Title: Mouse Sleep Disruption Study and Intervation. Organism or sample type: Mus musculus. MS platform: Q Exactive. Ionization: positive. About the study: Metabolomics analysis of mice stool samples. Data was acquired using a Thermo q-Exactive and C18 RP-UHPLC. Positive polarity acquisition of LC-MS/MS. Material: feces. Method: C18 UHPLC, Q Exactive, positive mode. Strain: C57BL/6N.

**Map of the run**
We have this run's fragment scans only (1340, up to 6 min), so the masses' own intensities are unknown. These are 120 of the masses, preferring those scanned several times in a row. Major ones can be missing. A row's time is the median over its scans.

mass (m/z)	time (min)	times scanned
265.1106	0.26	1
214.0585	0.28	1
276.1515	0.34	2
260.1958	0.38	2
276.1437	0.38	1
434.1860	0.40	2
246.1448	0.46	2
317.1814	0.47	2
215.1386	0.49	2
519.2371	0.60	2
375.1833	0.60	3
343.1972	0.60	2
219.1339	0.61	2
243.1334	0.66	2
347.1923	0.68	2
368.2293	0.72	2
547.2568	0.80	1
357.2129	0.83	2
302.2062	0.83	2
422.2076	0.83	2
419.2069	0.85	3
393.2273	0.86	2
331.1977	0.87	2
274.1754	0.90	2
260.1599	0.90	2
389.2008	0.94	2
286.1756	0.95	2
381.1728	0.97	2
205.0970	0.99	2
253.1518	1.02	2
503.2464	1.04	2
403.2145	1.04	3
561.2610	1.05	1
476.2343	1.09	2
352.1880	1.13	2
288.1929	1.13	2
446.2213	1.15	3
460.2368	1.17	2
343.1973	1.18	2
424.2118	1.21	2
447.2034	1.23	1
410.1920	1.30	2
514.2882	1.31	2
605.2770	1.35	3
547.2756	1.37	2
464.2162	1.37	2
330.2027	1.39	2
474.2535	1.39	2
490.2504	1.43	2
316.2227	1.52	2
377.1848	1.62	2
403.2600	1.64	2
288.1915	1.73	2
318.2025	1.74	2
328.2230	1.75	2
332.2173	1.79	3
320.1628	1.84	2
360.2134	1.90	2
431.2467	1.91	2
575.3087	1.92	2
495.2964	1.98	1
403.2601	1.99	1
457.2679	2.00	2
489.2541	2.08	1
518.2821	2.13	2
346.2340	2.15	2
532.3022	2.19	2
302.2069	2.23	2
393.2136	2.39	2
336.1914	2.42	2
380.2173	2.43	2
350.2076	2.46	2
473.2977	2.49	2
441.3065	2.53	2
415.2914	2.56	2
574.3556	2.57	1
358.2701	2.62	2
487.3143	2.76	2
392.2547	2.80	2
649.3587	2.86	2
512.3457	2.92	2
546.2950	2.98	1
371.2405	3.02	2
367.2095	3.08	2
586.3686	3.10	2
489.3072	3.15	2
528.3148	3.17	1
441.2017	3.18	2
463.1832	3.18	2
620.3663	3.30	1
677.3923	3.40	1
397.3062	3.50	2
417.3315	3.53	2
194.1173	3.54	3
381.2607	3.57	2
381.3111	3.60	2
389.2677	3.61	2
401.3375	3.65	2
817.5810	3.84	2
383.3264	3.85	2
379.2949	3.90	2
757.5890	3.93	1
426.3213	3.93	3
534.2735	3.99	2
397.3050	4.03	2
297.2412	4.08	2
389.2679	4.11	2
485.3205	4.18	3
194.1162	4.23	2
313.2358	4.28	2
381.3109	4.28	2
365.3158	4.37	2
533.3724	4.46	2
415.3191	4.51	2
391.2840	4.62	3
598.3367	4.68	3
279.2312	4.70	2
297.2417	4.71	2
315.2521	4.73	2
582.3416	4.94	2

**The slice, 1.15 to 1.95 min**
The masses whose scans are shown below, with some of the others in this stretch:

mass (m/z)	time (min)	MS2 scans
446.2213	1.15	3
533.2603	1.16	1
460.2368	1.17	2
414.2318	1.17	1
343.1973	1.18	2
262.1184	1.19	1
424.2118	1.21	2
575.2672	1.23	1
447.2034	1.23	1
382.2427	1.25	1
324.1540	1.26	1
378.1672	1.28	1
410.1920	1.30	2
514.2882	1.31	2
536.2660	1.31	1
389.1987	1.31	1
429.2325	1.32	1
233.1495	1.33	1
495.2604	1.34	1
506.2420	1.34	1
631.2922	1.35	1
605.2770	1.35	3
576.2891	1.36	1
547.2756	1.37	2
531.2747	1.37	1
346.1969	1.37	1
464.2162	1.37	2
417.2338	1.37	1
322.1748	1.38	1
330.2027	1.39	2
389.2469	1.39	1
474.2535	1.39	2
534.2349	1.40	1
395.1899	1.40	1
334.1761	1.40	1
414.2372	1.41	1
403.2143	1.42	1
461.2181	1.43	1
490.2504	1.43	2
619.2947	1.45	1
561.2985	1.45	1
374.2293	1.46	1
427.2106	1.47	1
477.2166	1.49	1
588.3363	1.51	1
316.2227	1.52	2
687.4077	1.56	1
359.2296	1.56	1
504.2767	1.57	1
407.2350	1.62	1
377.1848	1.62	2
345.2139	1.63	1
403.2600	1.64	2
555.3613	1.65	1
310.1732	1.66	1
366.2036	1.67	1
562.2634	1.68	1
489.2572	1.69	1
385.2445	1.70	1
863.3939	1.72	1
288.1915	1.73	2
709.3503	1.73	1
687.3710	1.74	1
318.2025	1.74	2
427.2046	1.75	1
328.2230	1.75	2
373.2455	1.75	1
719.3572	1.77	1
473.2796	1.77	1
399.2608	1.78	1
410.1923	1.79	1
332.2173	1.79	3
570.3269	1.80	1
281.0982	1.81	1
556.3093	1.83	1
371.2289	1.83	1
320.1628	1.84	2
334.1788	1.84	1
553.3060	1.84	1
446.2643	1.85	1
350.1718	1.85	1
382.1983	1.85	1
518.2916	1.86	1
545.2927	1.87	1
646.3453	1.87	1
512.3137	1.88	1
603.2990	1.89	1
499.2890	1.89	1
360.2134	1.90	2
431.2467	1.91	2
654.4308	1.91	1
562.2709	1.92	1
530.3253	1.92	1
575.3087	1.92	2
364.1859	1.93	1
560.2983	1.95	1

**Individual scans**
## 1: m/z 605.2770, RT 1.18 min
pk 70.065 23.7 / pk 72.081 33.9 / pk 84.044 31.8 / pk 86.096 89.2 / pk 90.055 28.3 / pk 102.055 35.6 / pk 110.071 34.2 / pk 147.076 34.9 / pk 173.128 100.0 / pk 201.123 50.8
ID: C24H41N6O12+; most likely C24H40N6O12 as [M+H]+. No structure assigned. (p = 0.98). Class: Polypeptides.
Fragment ions: 70.065 C4H8N+; 72.081 C4H10N+; 84.044 C4H6NO+; 86.096 C5H12N+; 90.055 C3H8NO2+; 102.055 C4H8NO2+; 110.071 C5H8N3+; 147.076 C5H11N2O3+; 173.128 C8H17N2O2+; 201.123 C9H17N2O3+

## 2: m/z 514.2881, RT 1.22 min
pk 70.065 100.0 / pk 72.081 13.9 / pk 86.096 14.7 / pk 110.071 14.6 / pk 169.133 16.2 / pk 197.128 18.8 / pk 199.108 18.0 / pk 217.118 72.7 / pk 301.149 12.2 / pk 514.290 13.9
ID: C23H40N5O8+; most likely C23H39N5O8 as [M+H]+. No structure assigned. (p = 0.97).
Possible structures for C23H39N5O8 [M+H]+ (probability): CC(C)C(N)C(=O)N1CCCC1C(=O)NC(C(=O)N1CCCC1C(=O)NC(C(=O)O)C(C)O)C(C)O (in silico): 19%; something else: 81%
Fragment ions: 70.065 C4H8N+; 72.081 C4H10N+; 86.096 C5H12N+; 110.071 C5H8N3+; 169.133 C9H17N2O+; 197.128 C10H17N2O2+; 199.108 C9H15N2O3+; 217.118 C9H17N2O4+; 301.149 C12H21N4O5+; 514.290 C23H40N5O8+ precursor

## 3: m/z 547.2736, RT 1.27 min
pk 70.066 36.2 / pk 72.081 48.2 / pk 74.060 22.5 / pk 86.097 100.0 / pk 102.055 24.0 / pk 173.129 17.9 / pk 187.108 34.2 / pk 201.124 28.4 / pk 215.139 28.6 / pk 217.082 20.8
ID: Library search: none. No formula scored well. By mass alone: 102.055 C4H8NO2+, 86.097 C5H12N+, 74.060 C3H8NO+, 72.081 C4H10N+, 70.066 C4H8N+. Often a marker: 86.097 (leucine or isoleucine immonium), 70.066 (proline immonium); isomers are possible.

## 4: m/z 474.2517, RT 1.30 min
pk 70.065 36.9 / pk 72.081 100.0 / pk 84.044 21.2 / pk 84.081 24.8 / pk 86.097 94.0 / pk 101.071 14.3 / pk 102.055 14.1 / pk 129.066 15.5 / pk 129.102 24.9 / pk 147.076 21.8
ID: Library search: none. No formula scored well. By mass alone: 147.076 C5H11N2O3+, 129.066 C5H9N2O2+, 102.055 C4H8NO2+, 101.071 C4H9N2O+, 86.097 C5H12N+, 84.081 C5H10N+, 84.044 C4H6NO+, 72.081 C4H10N+, 70.065 C4H8N+. Often a marker: 86.097 (leucine or isoleucine immonium), 84.081 (lysine or pipecolate immonium), 84.044 (glutamate or glutamine fragment); isomers are possible.

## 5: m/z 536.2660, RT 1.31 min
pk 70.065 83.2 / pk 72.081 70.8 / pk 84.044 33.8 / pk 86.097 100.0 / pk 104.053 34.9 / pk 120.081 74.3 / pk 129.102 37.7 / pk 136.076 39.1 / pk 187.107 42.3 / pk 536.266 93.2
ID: C23H39N5NaO8+; most likely C23H39N5O8 as [M+Na]+. No structure assigned. Another ion of the same compound would help confirm this. (p = 0.72).
Fragment ions: 70.065 C4H8N+; 72.081 C4H10N+; 84.044 C4H6NO+; 86.097 C5H12N+; 187.107 C8H15N2O3+; 536.266 C23H39N5NaO8+ precursor

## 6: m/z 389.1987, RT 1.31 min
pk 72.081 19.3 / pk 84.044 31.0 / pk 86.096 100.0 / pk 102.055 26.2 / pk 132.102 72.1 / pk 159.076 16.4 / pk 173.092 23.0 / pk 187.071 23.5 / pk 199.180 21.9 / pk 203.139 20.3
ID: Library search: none. No formula scored well. By mass alone: 173.092 C7H13N2O3+, 159.076 C6H11N2O3+, 132.102 C6H14NO2+, 102.055 C4H8NO2+, 86.096 C5H12N+, 84.044 C4H6NO+, 72.081 C4H10N+. Often a marker: 86.096 (leucine or isoleucine immonium), 84.044 (glutamate or glutamine fragment); isomers are possible.

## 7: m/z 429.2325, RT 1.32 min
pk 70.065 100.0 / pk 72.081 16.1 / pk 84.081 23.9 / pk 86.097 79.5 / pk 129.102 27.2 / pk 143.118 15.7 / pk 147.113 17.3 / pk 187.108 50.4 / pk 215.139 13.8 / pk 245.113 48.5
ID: C19H33N4O7+; most likely C19H32N4O7 as [M+H]+. No structure assigned. A better scan would help confirm this. (p = 0.85).
Fragment ions: 70.065 C4H8N+; 72.081 C4H10N+; 84.081 C5H10N+; 86.097 C5H12N+; 143.118 C7H15N2O+; 147.113 C6H15N2O2+; 187.108 C8H15N2O3+; 215.139 C10H19N2O3+; 245.113 C10H17N2O5+

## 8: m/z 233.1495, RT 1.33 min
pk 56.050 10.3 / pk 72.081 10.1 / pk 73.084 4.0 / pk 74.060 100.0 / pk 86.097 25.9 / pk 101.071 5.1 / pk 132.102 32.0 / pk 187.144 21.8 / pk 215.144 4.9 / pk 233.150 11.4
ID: C10H21N2O4+; most likely C10H20N2O4 as [M+H]+. No structure assigned. (p = 0.98). Class: Carboxylic acids and derivatives.
Fragment ions: 56.050 C3H6N+; 72.081 C4H10N+; 74.060 C3H8NO+; 86.097 C5H12N+; 101.071 C4H9N2O+; 132.102 C6H14NO2+; 187.144 C9H19N2O2+ (CH2O2 lost); 233.150 C10H21N2O4+ precursor

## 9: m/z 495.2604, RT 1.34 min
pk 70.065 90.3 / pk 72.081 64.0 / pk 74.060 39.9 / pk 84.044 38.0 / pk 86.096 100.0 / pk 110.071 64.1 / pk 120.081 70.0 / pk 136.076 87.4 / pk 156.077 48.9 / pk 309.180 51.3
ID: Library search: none. Candidate ion formulas, none certain: C27H35N4O5+, score 0.17. By mass alone: 86.096 C5H12N+, 84.044 C4H6NO+, 74.060 C3H8NO+, 72.081 C4H10N+, 70.065 C4H8N+. Often a marker: 86.096 (leucine or isoleucine immonium), 84.044 (glutamate or glutamine fragment), 70.065 (proline immonium); isomers are possible.

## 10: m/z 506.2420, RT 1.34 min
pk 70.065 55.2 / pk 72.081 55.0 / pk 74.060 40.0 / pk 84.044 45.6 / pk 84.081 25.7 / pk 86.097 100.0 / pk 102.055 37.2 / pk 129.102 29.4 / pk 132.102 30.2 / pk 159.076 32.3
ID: Tentative composition C20H36N5O10+. (p = 0.65).
Fragment ions: 70.065 C4H8N+; 72.081 C4H10N+; 74.060 C3H8NO+; 84.044 C4H6NO+; 84.081 C5H10N+; 86.097 C5H12N+; 102.055 C4H8NO2+; 132.102 C6H14NO2+; 159.076 C6H11N2O3+

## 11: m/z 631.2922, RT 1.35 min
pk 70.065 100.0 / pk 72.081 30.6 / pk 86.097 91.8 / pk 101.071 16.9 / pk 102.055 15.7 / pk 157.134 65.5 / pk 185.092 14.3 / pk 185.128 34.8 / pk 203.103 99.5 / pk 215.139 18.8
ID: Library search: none. Candidate ion formulas, none certain: C25H47N2O16+, score 0.22. By mass alone: 157.134 C8H17N2O+, 102.055 C4H8NO2+, 101.071 C4H9N2O+, 86.097 C5H12N+, 72.081 C4H10N+, 70.065 C4H8N+. Often a marker: 86.097 (leucine or isoleucine immonium), 70.065 (proline immonium); isomers are possible.

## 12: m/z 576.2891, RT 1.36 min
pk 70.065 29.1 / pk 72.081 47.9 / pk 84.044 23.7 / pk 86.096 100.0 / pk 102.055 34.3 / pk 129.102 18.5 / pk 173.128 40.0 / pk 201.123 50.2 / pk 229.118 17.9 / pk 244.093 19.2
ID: C24H42N5O11+; most likely C24H41N5O11 as [M+H]+. No structure assigned. (p = 0.71).
Fragment ions: 70.065 C4H8N+; 72.081 C4H10N+; 84.044 C4H6NO+; 86.096 C5H12N+; 102.055 C4H8NO2+; 173.128 C8H17N2O2+; 201.123 C9H17N2O3+; 229.118 C10H17N2O4+; 244.093 C9H14N3O5+

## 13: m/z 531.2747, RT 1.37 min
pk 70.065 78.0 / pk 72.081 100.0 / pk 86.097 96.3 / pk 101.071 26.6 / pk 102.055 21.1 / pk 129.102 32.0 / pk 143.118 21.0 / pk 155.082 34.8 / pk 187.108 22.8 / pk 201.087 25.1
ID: Tentative composition C22H39N6O9+. A better scan would help confirm this. (p = 0.85).
Fragment ions: 70.065 C4H8N+; 72.081 C4H10N+; 86.097 C5H12N+; 101.071 C4H9N2O+; 102.055 C4H8NO2+; 143.118 C7H15N2O+; 155.082 C7H11N2O2+; 187.108 C8H15N2O3+; 201.087 C8H13N2O4+

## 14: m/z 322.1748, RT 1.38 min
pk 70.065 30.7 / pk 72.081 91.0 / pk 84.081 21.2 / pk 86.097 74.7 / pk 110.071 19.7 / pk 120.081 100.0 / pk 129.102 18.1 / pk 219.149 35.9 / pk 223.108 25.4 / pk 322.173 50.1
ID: C14H25N3NaO4+; most likely C14H25N3O4 as [M+Na]+. No structure assigned. Another ion of the same compound would help confirm this. (p = 0.75).
Fragment ions: 70.065 C4H8N+; 72.081 C4H10N+; 84.081 C5H10N+; 86.097 C5H12N+; 110.071 C5H8N3+; 219.149 C13H19N2O+; 223.108 C11H15N2O3+; 322.173 C14H25N3NaO4+ precursor

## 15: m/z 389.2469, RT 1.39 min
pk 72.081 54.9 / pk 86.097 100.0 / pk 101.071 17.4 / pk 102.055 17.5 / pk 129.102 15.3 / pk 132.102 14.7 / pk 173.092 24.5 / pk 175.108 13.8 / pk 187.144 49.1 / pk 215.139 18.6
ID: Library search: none. Candidate ion formulas, none certain: C19H37N2O4S+, score 0.33. By mass alone: 132.102 C6H14NO2+, 102.055 C4H8NO2+, 101.071 C4H9N2O+, 86.097 C5H12N+, 72.081 C4H10N+. Often a marker: 86.097 (leucine or isoleucine immonium); isomers are possible.

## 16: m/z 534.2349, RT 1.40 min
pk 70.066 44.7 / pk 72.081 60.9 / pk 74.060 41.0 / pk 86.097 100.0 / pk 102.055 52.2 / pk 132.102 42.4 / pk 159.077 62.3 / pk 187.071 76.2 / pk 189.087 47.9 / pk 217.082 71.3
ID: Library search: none. No formula scored well. By mass alone: 159.077 C6H11N2O3+, 132.102 C6H14NO2+, 102.055 C4H8NO2+, 86.097 C5H12N+, 74.060 C3H8NO+, 72.081 C4H10N+, 70.066 C4H8N+. Often a marker: 86.097 (leucine or isoleucine immonium), 70.066 (proline immonium); isomers are possible.

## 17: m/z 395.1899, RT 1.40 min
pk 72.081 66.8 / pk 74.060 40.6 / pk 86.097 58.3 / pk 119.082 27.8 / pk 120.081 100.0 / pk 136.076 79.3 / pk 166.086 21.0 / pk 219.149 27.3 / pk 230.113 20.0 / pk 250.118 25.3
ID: Tentatively Gln-Thr-Phe, CC(O)C(NC(=O)C(N)CCC(N)=O)C(=O)NC(Cc1ccccc1)C(=O)O or a related isomer (C18H26N4O6, [M+H]+). A better scan would help confirm this. (p = 0.63).
Fragment ions: 72.081 C4H10N+; 74.060 C3H8NO+; 86.097 C5H12N+; 119.082 C4H11N2O2+; 166.086 C9H12NO2+; 219.149 C13H19N2O+; 230.113 C9H16N3O4+; 250.118 C12H16N3O3+

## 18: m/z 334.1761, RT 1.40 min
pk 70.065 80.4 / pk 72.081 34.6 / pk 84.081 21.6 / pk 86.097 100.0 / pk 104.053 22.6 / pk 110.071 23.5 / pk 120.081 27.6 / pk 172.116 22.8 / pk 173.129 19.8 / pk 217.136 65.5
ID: Tentative composition C17H24N3O4+. (p = 0.64).
Fragment ions: 70.065 C4H8N+; 72.081 C4H10N+; 84.081 C5H10N+; 86.097 C5H12N+; 110.071 C5H8N3+; 173.129 C8H17N2O2+

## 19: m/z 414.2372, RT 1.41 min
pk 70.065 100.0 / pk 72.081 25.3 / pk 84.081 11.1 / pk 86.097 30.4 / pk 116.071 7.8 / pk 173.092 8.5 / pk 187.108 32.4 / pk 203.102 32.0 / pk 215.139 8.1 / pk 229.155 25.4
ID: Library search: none. Candidate ion formulas, none certain: C23H32N3O4+, score 0.14. By mass alone: 116.071 C5H10NO2+, 86.097 C5H12N+, 84.081 C5H10N+, 72.081 C4H10N+, 70.065 C4H8N+. Often a marker: 86.097 (leucine or isoleucine immonium), 70.065 (proline immonium); isomers are possible.

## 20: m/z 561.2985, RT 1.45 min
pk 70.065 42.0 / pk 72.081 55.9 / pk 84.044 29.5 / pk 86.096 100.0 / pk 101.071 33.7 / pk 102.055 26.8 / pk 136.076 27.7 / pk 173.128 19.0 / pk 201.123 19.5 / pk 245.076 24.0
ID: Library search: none. Candidate ion formulas, none certain: C30H45N2O6S+, score 0.10. By mass alone: 102.055 C4H8NO2+, 101.071 C4H9N2O+, 86.096 C5H12N+, 84.044 C4H6NO+, 72.081 C4H10N+, 70.065 C4H8N+. Often a marker: 86.096 (leucine or isoleucine immonium), 84.044 (glutamate or glutamine fragment), 70.065 (proline immonium); isomers are possible.

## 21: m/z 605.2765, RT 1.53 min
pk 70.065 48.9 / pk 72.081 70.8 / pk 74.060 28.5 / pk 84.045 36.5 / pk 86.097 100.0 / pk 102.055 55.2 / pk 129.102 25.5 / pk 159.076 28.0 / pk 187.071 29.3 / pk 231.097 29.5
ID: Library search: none. Candidate ion formulas, none certain: C23H45N2O16+, score 0.17; C24H41N6O12+, score 0.16. By mass alone: 159.076 C6H11N2O3+, 102.055 C4H8NO2+, 86.097 C5H12N+, 84.045 C4H6NO+, 74.060 C3H8NO+, 72.081 C4H10N+, 70.065 C4H8N+. Often a marker: 86.097 (leucine or isoleucine immonium), 84.045 (glutamate or glutamine fragment), 70.065 (proline immonium); isomers are possible.

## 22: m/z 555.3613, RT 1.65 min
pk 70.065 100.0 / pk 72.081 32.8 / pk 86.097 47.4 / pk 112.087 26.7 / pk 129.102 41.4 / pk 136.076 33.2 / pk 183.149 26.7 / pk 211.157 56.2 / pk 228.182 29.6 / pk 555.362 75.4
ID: Tentative composition C25H47N8O6+. (p = 0.87). Class: Polypeptides.
Fragment ions: 70.065 C4H8N+; 72.081 C4H10N+; 86.097 C5H12N+; 112.087 C5H10N3+; 183.149 C10H19N2O+; 228.182 C10H22N5O+; 555.362 C25H47N8O6+ precursor

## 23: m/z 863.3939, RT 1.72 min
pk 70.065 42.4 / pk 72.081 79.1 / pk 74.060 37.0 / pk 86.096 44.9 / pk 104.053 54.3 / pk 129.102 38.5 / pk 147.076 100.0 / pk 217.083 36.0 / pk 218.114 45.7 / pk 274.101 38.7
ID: Tentative composition C34H64N8NaO12S2+. Another ion of the same compound would help confirm this. (p = 0.59).
Fragment ions: 70.065 C4H8N+; 72.081 C4H10N+; 74.060 C3H8NO+; 86.096 C5H12N+; 104.053 C4H10NS+; 147.076 C5H11N2O3+

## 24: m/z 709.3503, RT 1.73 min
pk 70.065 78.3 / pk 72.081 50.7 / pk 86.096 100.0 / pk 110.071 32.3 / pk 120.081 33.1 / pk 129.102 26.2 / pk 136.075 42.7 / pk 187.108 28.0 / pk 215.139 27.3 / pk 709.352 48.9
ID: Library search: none. No formula scored well. By mass alone: 110.071 C5H8N3+, 86.096 C5H12N+, 72.081 C4H10N+, 70.065 C4H8N+. Often a marker: 110.071 (histidine immonium), 86.096 (leucine or isoleucine immonium), 70.065 (proline immonium); isomers are possible.

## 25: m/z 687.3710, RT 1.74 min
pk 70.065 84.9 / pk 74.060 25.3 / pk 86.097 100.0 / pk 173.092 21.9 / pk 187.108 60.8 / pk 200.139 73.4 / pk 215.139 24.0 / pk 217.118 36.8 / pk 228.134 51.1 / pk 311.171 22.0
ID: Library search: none. No formula scored well. By mass alone: 173.092 C7H13N2O3+, 86.097 C5H12N+, 74.060 C3H8NO+, 70.065 C4H8N+. Often a marker: 86.097 (leucine or isoleucine immonium), 70.065 (proline immonium); isomers are possible.

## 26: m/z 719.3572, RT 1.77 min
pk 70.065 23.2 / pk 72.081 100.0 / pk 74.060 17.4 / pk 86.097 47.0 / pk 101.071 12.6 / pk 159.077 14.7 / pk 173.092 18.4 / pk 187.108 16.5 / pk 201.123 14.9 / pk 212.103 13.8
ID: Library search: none. No formula scored well. By mass alone: 173.092 C7H13N2O3+, 101.071 C4H9N2O+, 86.097 C5H12N+, 74.060 C3H8NO+, 72.081 C4H10N+, 70.065 C4H8N+. Often a marker: 86.097 (leucine or isoleucine immonium), 70.065 (proline immonium); isomers are possible.

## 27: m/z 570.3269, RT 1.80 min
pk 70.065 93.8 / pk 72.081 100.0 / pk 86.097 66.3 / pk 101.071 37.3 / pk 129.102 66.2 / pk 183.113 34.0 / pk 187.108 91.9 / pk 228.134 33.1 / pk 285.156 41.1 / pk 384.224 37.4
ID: C25H44N7O8+; most likely C25H43N7O8 as [M+H]+. No structure assigned. (p = 0.83). Class: Polypeptides. A better scan would help confirm this.
Fragment ions: 70.065 C4H8N+; 72.081 C4H10N+; 86.097 C5H12N+; 101.071 C4H9N2O+; 183.113 C9H15N2O2+; 187.108 C8H15N2O3+; 228.134 C10H18N3O3+; 384.224 C17H30N5O5+

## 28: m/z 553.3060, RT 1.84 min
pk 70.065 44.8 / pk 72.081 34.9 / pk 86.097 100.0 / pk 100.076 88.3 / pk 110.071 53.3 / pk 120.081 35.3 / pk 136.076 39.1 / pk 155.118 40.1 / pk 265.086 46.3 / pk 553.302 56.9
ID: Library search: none. Candidate ion formulas, none certain: C27H45N4O6S+, score 0.13. By mass alone: 155.118 C8H15N2O+, 100.076 C5H10NO+, 86.097 C5H12N+, 72.081 C4H10N+, 70.065 C4H8N+. Often a marker: 86.097 (leucine or isoleucine immonium), 70.065 (proline immonium); isomers are possible.

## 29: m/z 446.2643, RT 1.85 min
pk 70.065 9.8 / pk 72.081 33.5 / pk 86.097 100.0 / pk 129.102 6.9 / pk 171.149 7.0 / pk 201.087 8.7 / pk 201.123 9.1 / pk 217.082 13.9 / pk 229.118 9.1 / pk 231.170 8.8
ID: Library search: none. Candidate ion formulas, none certain: C24H36N3O5+, score 0.32. By mass alone: 86.097 C5H12N+, 72.081 C4H10N+, 70.065 C4H8N+. Often a marker: 86.097 (leucine or isoleucine immonium); isomers are possible.

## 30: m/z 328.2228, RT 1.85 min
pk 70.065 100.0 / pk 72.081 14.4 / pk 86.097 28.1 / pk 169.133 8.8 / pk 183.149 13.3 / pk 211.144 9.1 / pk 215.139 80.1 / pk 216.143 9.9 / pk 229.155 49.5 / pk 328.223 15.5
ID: C16H30N3O4+; most likely C16H29N3O4 as [M+H]+. No structure assigned. (p = 1.00). Class: Carboxylic acids and derivatives.
Possible structures for C16H29N3O4 [M+H]+ (probability): Ile-Pro-Val, CCC(C)C(N)C(=O)N1CCCC1C(=O)NC(C(=O)O)C(C)C: 28%; Leu-Pro-Val, CC(C)CC(N)C(=O)N1CCCC1C(=O)NC(C(=O)O)C(C)C: 10%; CCC(C)C(NC(=O)C1CCCN1C(=O)C(N)C(C)C)C(=O)O: 3%; something else: 59%
Fragment ions: 70.065 C4H8N+; 72.081 C4H10N+; 86.097 C5H12N+; 169.133 C9H17N2O+; 183.149 C10H19N2O+; 211.144 C11H19N2O2+; 215.139 C10H19N2O3+; 229.155 C11H21N2O3+ (C5H9NO lost); 328.223 C16H30N3O4+ precursor

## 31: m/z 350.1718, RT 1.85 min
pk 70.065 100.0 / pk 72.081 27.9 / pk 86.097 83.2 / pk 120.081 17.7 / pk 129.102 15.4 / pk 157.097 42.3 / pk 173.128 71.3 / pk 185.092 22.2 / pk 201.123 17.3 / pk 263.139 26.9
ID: C14H28N3O5S+; most likely C14H27N3O5S as [M+H]+. No structure assigned. (p = 0.96). Class: Carboxylic acids and derivatives.
Fragment ions: 70.065 C4H8N+; 72.081 C4H10N+; 86.097 C5H12N+; 157.097 C7H13N2O2+; 173.128 C8H17N2O2+; 185.092 C8H13N2O3+; 201.123 C9H17N2O3+; 263.139 C14H19N2O3+

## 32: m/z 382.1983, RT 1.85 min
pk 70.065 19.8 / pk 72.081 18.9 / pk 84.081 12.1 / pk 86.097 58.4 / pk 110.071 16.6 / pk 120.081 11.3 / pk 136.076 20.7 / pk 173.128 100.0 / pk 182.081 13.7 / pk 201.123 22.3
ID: C18H28N3O6+; most likely C18H27N3O6 as [M+H]+. No structure assigned. (p = 0.99). Class: Polypeptides.
Fragment ions: 70.065 C4H8N+; 72.081 C4H10N+; 84.081 C5H10N+; 86.097 C5H12N+; 110.071 C5H8N3+; 173.128 C8H17N2O2+; 182.081 C9H12NO3+; 201.123 C9H17N2O3+

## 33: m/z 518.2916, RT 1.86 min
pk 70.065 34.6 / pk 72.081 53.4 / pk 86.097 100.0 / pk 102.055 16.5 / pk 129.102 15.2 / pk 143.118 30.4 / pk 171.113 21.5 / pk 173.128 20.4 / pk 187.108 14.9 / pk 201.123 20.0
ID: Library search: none. No formula scored well. By mass alone: 173.128 C8H17N2O2+, 143.118 C7H15N2O+, 102.055 C4H8NO2+, 86.097 C5H12N+, 72.081 C4H10N+, 70.065 C4H8N+. Often a marker: 86.097 (leucine or isoleucine immonium), 70.065 (proline immonium); isomers are possible.

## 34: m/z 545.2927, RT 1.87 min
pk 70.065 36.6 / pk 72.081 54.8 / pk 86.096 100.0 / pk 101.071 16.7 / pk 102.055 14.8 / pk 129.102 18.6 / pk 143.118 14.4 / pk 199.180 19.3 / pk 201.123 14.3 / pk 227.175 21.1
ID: Tentative composition C23H41N6O9+. This spectrum alone may not be enough to confirm it. (p = 0.62).
Fragment ions: 70.065 C4H8N+; 72.081 C4H10N+; 86.096 C5H12N+; 101.071 C4H9N2O+; 102.055 C4H8NO2+; 143.118 C7H15N2O+; 199.180 C11H23N2O+; 201.123 C9H17N2O3+; 227.175 C12H23N2O2+

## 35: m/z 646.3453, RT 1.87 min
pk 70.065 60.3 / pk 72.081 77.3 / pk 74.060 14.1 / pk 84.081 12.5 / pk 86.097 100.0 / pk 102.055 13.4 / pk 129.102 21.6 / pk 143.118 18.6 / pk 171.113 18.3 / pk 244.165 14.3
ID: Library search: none. No formula scored well. By mass alone: 143.118 C7H15N2O+, 102.055 C4H8NO2+, 86.097 C5H12N+, 84.081 C5H10N+, 74.060 C3H8NO+, 72.081 C4H10N+, 70.065 C4H8N+. Often a marker: 86.097 (leucine or isoleucine immonium), 70.065 (proline immonium); isomers are possible.

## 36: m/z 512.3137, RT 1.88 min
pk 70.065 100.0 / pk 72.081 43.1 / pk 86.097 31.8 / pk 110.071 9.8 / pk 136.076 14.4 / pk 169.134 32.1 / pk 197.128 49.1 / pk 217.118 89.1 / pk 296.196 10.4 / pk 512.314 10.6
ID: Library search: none. No formula scored well. By mass alone: 169.134 C9H17N2O+, 86.097 C5H12N+, 72.081 C4H10N+, 70.065 C4H8N+. Often a marker: 86.097 (leucine or isoleucine immonium), 70.065 (proline immonium); isomers are possible.

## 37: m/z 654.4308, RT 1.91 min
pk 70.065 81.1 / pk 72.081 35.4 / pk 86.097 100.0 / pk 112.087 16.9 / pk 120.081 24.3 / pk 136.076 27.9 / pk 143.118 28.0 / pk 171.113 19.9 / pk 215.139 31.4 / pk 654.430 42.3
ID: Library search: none. Candidate ion formulas, none certain: C34H60N3O9+, score 0.23. By mass alone: 143.118 C7H15N2O+, 86.097 C5H12N+, 72.081 C4H10N+, 70.065 C4H8N+. Often a marker: 86.097 (leucine or isoleucine immonium), 70.065 (proline immonium); isomers are possible.

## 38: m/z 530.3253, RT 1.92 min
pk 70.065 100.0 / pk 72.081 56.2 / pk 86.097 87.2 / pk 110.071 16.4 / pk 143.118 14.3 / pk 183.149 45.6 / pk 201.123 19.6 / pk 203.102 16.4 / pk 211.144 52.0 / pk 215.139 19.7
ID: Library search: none. No formula scored well. By mass alone: 143.118 C7H15N2O+, 86.097 C5H12N+, 72.081 C4H10N+, 70.065 C4H8N+. Often a marker: 86.097 (leucine or isoleucine immonium), 70.065 (proline immonium); isomers are possible.

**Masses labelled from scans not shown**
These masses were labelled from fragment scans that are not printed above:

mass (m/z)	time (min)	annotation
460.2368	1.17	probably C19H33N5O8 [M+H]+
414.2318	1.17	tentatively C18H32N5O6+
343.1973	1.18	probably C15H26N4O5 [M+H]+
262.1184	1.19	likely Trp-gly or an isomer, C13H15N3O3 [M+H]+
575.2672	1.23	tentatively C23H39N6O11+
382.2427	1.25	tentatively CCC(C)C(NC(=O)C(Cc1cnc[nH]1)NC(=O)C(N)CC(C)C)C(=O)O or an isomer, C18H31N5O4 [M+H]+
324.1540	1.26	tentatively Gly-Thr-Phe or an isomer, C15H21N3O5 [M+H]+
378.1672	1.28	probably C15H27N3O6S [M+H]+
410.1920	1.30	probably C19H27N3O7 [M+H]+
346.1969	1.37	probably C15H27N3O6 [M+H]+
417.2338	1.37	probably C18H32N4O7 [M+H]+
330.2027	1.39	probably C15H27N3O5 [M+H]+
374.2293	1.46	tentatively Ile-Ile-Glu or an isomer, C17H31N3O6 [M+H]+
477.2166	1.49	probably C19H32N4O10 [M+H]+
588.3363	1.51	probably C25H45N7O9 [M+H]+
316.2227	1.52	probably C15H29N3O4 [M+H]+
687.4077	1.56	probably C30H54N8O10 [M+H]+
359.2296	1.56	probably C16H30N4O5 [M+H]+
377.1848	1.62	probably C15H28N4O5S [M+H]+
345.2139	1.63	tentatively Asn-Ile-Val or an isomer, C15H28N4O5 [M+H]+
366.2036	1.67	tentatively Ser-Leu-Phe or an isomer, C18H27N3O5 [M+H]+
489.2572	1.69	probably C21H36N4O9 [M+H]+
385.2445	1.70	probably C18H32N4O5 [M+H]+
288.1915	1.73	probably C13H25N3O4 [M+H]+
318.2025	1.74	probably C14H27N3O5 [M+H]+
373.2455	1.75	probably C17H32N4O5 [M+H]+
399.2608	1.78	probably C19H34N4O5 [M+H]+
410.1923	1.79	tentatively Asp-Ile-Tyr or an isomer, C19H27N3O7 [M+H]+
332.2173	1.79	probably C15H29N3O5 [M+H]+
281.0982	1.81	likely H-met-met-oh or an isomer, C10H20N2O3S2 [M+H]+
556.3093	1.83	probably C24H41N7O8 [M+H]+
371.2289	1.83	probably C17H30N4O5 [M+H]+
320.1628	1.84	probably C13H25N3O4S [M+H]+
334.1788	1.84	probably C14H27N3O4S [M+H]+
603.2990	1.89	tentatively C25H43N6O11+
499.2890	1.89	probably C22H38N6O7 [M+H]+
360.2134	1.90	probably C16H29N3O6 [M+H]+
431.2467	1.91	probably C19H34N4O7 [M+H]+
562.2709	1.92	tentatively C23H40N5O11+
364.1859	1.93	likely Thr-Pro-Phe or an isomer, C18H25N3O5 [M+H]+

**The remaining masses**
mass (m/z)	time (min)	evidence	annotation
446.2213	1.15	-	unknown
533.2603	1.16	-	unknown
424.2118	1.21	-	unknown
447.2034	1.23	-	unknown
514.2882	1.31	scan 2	probably C23H39N5O8 [M+H]+
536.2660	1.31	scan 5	probably C23H39N5O8 [M+Na]+
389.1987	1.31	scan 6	unknown
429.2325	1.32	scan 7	probably C19H32N4O7 [M+H]+
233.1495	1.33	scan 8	probably C10H20N2O4 [M+H]+
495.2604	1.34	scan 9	unknown
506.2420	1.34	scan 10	tentatively C20H36N5O10+
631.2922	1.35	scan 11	unknown
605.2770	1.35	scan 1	probably C24H40N6O12 [M+H]+
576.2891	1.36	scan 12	probably C24H41N5O11 [M+H]+
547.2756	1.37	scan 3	unknown
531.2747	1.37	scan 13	tentatively C22H39N6O9+
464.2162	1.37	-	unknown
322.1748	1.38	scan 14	probably C14H25N3O4 [M+Na]+
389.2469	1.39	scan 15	unknown
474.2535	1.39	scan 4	unknown
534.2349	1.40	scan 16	unknown
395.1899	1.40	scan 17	tentatively Gln-Thr-Phe or an isomer, C18H26N4O6 [M+H]+
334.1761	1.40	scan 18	tentatively C17H24N3O4+
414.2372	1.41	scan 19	unknown
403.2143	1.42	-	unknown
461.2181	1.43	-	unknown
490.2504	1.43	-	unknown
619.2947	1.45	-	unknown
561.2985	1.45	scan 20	unknown
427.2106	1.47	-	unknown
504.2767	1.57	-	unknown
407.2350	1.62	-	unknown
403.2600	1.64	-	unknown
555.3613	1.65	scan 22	tentatively C25H47N8O6+
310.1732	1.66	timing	probably [M+Na]+ of the molecule that gives 288.1915 (C13H25N3O4)
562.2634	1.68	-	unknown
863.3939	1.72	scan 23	tentatively C34H64N8NaO12S2+
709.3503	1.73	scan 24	unknown
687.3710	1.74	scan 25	unknown
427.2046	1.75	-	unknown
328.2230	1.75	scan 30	probably C16H29N3O4 [M+H]+
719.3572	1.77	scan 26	unknown
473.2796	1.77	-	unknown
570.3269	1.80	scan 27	probably C25H43N7O8 [M+H]+
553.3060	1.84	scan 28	unknown
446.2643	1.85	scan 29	unknown
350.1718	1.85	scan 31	probably C14H27N3O5S [M+H]+
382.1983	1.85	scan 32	probably C18H27N3O6 [M+H]+
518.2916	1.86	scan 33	unknown
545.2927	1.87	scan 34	tentatively C23H41N6O9+
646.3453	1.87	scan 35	unknown
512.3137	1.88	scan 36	unknown
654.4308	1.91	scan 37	unknown
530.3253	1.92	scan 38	unknown
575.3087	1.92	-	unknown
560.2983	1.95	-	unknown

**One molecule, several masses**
- At 1.73 min, 2 masses probably come from one molecule, C13H25N3O4: 288.1915 [M+H]+ and 310.1732 [M+Na]+.